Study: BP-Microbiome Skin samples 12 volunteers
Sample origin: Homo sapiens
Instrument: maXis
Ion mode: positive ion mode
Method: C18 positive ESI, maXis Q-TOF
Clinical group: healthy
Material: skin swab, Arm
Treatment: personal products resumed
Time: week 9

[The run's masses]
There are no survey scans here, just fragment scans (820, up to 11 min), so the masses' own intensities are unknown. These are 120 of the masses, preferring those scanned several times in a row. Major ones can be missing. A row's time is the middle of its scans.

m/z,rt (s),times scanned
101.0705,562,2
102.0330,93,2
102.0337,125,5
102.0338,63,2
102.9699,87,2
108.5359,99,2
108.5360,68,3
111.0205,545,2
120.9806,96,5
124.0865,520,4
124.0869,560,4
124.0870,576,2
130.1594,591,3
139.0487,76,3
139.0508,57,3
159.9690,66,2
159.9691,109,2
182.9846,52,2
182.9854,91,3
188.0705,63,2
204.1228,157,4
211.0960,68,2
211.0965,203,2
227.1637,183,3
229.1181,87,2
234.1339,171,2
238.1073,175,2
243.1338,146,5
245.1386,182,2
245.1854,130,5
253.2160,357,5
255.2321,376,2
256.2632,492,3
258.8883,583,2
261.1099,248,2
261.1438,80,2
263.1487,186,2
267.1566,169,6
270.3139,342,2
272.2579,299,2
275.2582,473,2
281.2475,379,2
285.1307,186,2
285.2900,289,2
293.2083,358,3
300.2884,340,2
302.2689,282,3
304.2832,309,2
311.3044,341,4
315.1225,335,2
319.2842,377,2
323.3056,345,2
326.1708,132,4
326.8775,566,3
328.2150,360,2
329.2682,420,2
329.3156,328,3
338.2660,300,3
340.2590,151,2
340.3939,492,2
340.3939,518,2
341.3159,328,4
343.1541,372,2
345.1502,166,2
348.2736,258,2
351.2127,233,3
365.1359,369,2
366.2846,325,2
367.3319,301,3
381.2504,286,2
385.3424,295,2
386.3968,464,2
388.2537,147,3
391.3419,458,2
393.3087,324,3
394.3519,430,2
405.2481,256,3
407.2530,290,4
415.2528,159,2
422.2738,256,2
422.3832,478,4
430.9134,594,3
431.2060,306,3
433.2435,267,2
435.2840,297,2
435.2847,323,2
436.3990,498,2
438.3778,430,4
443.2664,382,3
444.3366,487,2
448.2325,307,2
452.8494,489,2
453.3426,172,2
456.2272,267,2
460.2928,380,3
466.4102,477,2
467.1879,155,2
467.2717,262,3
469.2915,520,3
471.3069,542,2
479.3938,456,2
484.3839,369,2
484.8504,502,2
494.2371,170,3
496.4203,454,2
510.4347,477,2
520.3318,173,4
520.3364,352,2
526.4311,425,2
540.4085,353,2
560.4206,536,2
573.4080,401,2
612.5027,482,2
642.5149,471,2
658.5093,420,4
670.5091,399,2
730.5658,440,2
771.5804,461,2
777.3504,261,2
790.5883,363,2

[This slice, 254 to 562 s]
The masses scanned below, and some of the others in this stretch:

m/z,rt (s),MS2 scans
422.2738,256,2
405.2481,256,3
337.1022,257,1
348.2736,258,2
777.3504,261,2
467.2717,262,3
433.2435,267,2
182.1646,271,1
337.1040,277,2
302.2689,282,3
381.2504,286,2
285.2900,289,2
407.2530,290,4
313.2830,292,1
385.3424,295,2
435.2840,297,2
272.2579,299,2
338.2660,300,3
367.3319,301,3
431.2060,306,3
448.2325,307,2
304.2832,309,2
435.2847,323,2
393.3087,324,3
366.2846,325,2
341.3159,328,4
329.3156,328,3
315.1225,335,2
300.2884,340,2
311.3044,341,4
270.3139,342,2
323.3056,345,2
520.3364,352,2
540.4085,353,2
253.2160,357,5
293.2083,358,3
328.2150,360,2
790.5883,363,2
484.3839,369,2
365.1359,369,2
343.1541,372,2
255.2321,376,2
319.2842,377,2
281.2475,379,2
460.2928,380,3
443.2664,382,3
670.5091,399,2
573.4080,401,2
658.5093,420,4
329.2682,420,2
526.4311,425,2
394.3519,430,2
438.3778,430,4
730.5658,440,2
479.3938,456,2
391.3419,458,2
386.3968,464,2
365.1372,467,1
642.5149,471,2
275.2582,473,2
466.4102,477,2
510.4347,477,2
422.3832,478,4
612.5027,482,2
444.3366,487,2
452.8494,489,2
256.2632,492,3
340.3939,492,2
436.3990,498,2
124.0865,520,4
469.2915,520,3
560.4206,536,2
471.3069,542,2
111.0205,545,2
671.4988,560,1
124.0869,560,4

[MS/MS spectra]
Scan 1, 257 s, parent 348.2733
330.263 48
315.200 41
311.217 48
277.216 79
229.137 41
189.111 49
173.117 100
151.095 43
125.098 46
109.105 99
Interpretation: Tentative composition C18H38NO5+. A better scan would help confirm this. Some main peaks are unassigned, so the spectrum may be mixed.

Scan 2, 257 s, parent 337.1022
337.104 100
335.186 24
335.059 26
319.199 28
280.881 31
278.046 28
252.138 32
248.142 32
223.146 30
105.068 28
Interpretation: Tentative composition C18H18NaO5+. This ion alone may not settle the call. Some main peaks are unassigned, so the spectrum may be mixed.

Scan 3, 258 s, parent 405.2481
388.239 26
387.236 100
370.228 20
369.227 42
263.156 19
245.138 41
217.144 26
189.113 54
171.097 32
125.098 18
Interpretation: Tentative composition C21H35F2O5+. A better scan would help confirm this.

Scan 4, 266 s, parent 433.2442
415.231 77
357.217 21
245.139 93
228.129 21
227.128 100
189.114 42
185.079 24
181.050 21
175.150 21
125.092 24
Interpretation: The ion is C21H37O9+. A better scan would help confirm this. Some main peaks are unassigned, so the spectrum may be mixed.

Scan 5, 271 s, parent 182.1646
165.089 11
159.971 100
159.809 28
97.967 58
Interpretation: Tentative composition C10H20N3+. A better scan would help confirm this. Some main peaks are unassigned, so the spectrum may be mixed.

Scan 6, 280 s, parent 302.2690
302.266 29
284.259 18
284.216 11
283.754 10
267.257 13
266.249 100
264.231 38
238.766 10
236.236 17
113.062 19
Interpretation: Tentative composition C17H36NO3+. Estimated probability 0.75.
Peaks:
- 236.236 C16H30N+
- 266.249 C17H32NO+ loss of 2 H2O
- 284.259 C17H34NO2+ loss of H2O
- 302.266 C17H36NO3+ precursor

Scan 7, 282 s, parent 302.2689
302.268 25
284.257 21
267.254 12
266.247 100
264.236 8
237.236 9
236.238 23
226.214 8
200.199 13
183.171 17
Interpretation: The ion is C17H36NO3+. A better scan would help confirm this. Estimated probability 0.91.
Peaks:
- 200.199 C12H26NO+ loss of C5H10O2
- 236.238 C16H30N+
- 266.247 C17H32NO+ loss of 2 H2O
- 284.257 C17H34NO2+ loss of H2O
- 302.268 C17H36NO3+ precursor

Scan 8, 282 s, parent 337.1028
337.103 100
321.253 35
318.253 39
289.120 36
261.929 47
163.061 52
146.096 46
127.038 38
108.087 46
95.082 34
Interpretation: Tentative composition C18H18NaO5+. This ion alone may not settle the call.

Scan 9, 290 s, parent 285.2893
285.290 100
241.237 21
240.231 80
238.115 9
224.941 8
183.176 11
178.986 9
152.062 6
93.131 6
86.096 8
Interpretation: C17H37N2O+; most likely C17H36N2O as [M+H]+. No structure assigned. A better scan would help confirm this. Estimated probability 0.77.
Possible structures for C17H36N2O [M+H]+ (probability):
- N-[3-(Dimethylamino)propyl]dodecanamide, CCCCCCCCCCCC(=O)NCCCN(C)C, p=0.15
- other, p=0.85
Peaks:
- 86.096 C5H12N+ loss of C12H25NO
- 240.231 C15H30NO+ loss of C2H7N
- 285.290 C17H37N2O+ precursor

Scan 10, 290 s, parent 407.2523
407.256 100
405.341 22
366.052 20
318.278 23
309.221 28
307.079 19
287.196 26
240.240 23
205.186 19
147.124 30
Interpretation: Fragments with one fitting formula: 147.124 C5H15N4O+.

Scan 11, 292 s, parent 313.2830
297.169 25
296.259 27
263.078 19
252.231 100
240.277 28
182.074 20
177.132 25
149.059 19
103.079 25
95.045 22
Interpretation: Tentative formulas, best first: C18H37N2O2+ 0.39.

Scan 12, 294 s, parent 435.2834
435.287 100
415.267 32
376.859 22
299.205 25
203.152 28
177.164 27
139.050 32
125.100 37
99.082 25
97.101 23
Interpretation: Fragments with one fitting formula: 99.082 C6H11O+, 97.101 C7H13+.

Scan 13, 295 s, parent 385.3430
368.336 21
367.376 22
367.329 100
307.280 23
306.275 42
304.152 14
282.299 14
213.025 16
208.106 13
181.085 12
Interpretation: Tentative composition C22H45N2O3+.

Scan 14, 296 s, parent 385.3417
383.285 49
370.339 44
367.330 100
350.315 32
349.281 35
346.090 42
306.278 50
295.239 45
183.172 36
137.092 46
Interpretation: Tentative composition C22H45N2O3+. This ion alone may not settle the call. Some main peaks are unassigned, so the spectrum may be mixed.

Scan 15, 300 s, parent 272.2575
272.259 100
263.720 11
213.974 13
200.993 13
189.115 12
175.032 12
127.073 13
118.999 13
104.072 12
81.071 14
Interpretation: The ion is C16H34NO2+. A better scan would help confirm this.

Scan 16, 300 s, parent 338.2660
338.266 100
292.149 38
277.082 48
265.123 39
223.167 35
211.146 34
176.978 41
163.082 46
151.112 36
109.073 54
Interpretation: Tentative composition C18H37NNaO3+. This ion alone may not settle the call.

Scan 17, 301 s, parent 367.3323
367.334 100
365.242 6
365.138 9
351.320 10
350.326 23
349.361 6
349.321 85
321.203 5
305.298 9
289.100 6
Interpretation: Tentative composition C22H43N2O2+. Estimated probability 0.54.
Peaks:
- 349.321 C22H41N2O+ loss of H2O
- 367.334 C22H43N2O2+ precursor

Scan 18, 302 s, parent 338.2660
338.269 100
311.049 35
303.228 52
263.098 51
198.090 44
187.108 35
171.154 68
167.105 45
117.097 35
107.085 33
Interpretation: Tentative composition C18H37NNaO3+. This ion alone may not settle the call.

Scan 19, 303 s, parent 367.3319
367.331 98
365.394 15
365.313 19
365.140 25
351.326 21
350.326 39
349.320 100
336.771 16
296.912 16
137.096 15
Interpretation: Tentative composition C22H43N2O2+. A better scan would help confirm this.

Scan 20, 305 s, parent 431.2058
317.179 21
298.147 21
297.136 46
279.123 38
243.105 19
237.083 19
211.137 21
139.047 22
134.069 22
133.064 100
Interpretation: Tentative composition C24H31O7+. A better scan would help confirm this. Some main peaks are unassigned, so the spectrum may be mixed.

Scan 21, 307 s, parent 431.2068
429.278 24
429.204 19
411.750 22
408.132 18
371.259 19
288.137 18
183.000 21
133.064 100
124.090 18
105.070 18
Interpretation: Tentative composition C24H31O7+. Some main peaks are unassigned, so the spectrum may be mixed.

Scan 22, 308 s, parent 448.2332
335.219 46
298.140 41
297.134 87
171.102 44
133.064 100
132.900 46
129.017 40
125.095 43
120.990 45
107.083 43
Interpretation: Tentative composition C24H34NO7+. This ion alone may not settle the call.

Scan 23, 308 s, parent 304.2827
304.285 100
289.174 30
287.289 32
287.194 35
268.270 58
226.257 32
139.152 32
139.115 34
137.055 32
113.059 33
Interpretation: Tentative composition C17H38NO3+. A better scan would help confirm this. Some main peaks are unassigned, so the spectrum may be mixed.

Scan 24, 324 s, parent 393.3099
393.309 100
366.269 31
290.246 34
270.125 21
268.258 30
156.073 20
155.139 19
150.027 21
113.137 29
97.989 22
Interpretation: The ion is C21H42N2NaO3+. This ion alone may not settle the call. Some main peaks are unassigned, so the spectrum may be mixed.

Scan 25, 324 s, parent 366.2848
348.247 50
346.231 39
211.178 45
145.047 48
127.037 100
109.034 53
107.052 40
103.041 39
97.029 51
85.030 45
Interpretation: Tentative composition C18H40NO6+. Some main peaks are unassigned, so the spectrum may be mixed.

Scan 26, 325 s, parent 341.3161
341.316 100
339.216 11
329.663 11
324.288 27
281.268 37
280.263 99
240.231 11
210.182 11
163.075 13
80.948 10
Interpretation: Tentative composition C20H41N2O2+. Estimated probability 0.54.
Peaks:
- 240.231 C15H30NO+ loss of C5H11NO
- 280.263 C18H34NO+ loss of C2H7NO
- 324.288 C20H38NO2+ loss of NH3
- 341.316 C20H41N2O2+ precursor

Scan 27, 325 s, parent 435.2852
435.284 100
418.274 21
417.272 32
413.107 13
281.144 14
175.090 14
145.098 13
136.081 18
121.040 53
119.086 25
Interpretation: Tentative composition C24H39N2O5+. A better scan would help confirm this.

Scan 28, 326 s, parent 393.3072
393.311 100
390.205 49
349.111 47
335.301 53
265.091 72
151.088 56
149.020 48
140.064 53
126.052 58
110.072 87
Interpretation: Tentative composition C21H42N2NaO3+. This ion alone may not settle the call.

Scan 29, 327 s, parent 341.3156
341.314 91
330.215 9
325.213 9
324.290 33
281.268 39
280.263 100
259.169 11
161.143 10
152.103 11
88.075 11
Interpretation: Losses from the precursor: NH3 to 324.290. Fragments with one fitting formula: 88.075 C4H10NO+.

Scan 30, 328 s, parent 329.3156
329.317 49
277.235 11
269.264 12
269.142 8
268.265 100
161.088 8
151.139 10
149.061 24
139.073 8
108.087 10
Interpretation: Tentative composition C19H41N2O2+. Estimated probability 0.78.
Peaks:
- 268.265 C17H34NO+ loss of C2H7NO
- 329.317 C19H41N2O2+ precursor

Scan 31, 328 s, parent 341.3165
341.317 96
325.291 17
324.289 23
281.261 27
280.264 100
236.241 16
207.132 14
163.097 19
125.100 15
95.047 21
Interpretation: Tentative composition C20H41N2O2+.

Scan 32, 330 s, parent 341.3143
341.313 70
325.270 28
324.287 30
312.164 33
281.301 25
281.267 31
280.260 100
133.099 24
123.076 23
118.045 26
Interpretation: Losses from the precursor: NH3 to 324.287.

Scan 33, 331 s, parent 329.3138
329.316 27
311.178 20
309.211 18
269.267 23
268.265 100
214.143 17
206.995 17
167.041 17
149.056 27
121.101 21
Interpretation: Tentative composition C19H41N2O2+. A better scan would help confirm this. Some main peaks are unassigned, so the spectrum may be mixed.

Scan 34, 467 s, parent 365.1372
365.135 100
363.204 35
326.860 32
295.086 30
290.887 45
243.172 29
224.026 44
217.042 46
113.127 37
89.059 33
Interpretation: Fragments with one fitting formula: 89.059 C4H9O2+.

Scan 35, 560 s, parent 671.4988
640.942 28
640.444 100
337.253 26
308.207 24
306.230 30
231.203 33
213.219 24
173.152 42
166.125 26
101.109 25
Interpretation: Fragments with one fitting formula: 101.109 C5H13N2+.

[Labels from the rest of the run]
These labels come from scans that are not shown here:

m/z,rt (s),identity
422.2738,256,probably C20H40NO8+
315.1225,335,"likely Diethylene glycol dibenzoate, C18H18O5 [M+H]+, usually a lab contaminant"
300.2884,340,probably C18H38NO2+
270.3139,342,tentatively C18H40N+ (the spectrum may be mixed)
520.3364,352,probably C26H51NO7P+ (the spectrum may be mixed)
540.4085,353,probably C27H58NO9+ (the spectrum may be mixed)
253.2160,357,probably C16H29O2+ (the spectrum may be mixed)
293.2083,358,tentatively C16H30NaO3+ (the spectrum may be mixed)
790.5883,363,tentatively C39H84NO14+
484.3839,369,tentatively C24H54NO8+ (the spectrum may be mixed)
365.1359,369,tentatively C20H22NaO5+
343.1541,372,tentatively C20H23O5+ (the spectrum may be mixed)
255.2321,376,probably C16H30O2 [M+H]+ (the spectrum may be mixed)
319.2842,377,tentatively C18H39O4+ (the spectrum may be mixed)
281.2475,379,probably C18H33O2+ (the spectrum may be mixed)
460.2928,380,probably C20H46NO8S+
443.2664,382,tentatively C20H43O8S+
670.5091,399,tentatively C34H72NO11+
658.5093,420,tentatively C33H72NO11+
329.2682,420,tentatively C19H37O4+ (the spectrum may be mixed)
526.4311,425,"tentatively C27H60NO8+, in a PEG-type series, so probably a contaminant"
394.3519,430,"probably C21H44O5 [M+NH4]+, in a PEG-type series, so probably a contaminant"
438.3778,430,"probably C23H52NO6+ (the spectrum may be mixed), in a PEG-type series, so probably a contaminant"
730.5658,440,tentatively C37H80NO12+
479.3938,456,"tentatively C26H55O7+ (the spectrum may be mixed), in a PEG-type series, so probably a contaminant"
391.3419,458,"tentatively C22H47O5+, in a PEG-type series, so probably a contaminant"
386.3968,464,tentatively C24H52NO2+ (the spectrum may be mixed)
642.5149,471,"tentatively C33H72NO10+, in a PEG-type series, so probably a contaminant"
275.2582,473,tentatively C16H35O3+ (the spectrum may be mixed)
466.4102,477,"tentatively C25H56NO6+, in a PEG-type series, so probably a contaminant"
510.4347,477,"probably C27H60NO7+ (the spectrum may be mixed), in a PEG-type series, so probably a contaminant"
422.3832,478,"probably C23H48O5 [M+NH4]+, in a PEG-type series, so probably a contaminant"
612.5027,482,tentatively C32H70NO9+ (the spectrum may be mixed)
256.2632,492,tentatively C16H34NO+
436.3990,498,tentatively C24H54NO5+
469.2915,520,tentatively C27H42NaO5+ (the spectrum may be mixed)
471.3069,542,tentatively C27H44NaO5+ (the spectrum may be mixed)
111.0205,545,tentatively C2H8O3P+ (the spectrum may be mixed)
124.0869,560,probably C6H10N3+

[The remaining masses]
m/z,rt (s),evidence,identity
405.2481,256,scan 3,tentatively C21H35F2O5+
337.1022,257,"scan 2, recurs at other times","tentatively C18H18NaO5+ (the spectrum may be mixed) (perhaps background, or a peak's tail)"
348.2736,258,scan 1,tentatively C18H38NO5+ (the spectrum may be mixed)
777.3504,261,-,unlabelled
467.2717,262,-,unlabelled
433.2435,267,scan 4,probably C21H37O9+ (the spectrum may be mixed)
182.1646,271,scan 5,tentatively C10H20N3+ (the spectrum may be mixed)
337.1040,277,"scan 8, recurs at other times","tentatively C18H18NaO5+ (perhaps background, or a peak's tail)"
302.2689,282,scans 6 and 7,tentatively C17H36NO3+
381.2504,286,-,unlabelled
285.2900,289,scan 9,probably C17H36N2O [M+H]+
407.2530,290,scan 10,unlabelled
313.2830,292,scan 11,unlabelled
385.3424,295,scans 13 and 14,tentatively C22H45N2O3+
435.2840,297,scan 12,unlabelled
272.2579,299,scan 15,probably C16H34NO2+
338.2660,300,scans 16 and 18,tentatively C18H37NNaO3+
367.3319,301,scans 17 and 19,tentatively C22H43N2O2+
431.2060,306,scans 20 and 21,tentatively C24H31O7+ (the spectrum may be mixed)
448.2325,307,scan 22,tentatively C24H34NO7+
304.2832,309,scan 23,tentatively C17H38NO3+ (the spectrum may be mixed)
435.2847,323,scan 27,tentatively C24H39N2O5+
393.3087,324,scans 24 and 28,probably C21H42N2NaO3+ (the spectrum may be mixed)
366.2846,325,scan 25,tentatively C18H40NO6+ (the spectrum may be mixed)
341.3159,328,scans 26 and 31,tentatively C20H41N2O2+
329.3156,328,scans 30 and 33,tentatively C19H41N2O2+
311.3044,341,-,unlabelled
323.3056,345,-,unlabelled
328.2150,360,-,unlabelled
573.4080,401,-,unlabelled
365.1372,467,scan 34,unlabelled
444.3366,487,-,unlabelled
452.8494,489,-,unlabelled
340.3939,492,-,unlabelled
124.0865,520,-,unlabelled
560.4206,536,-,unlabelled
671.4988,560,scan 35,unlabelled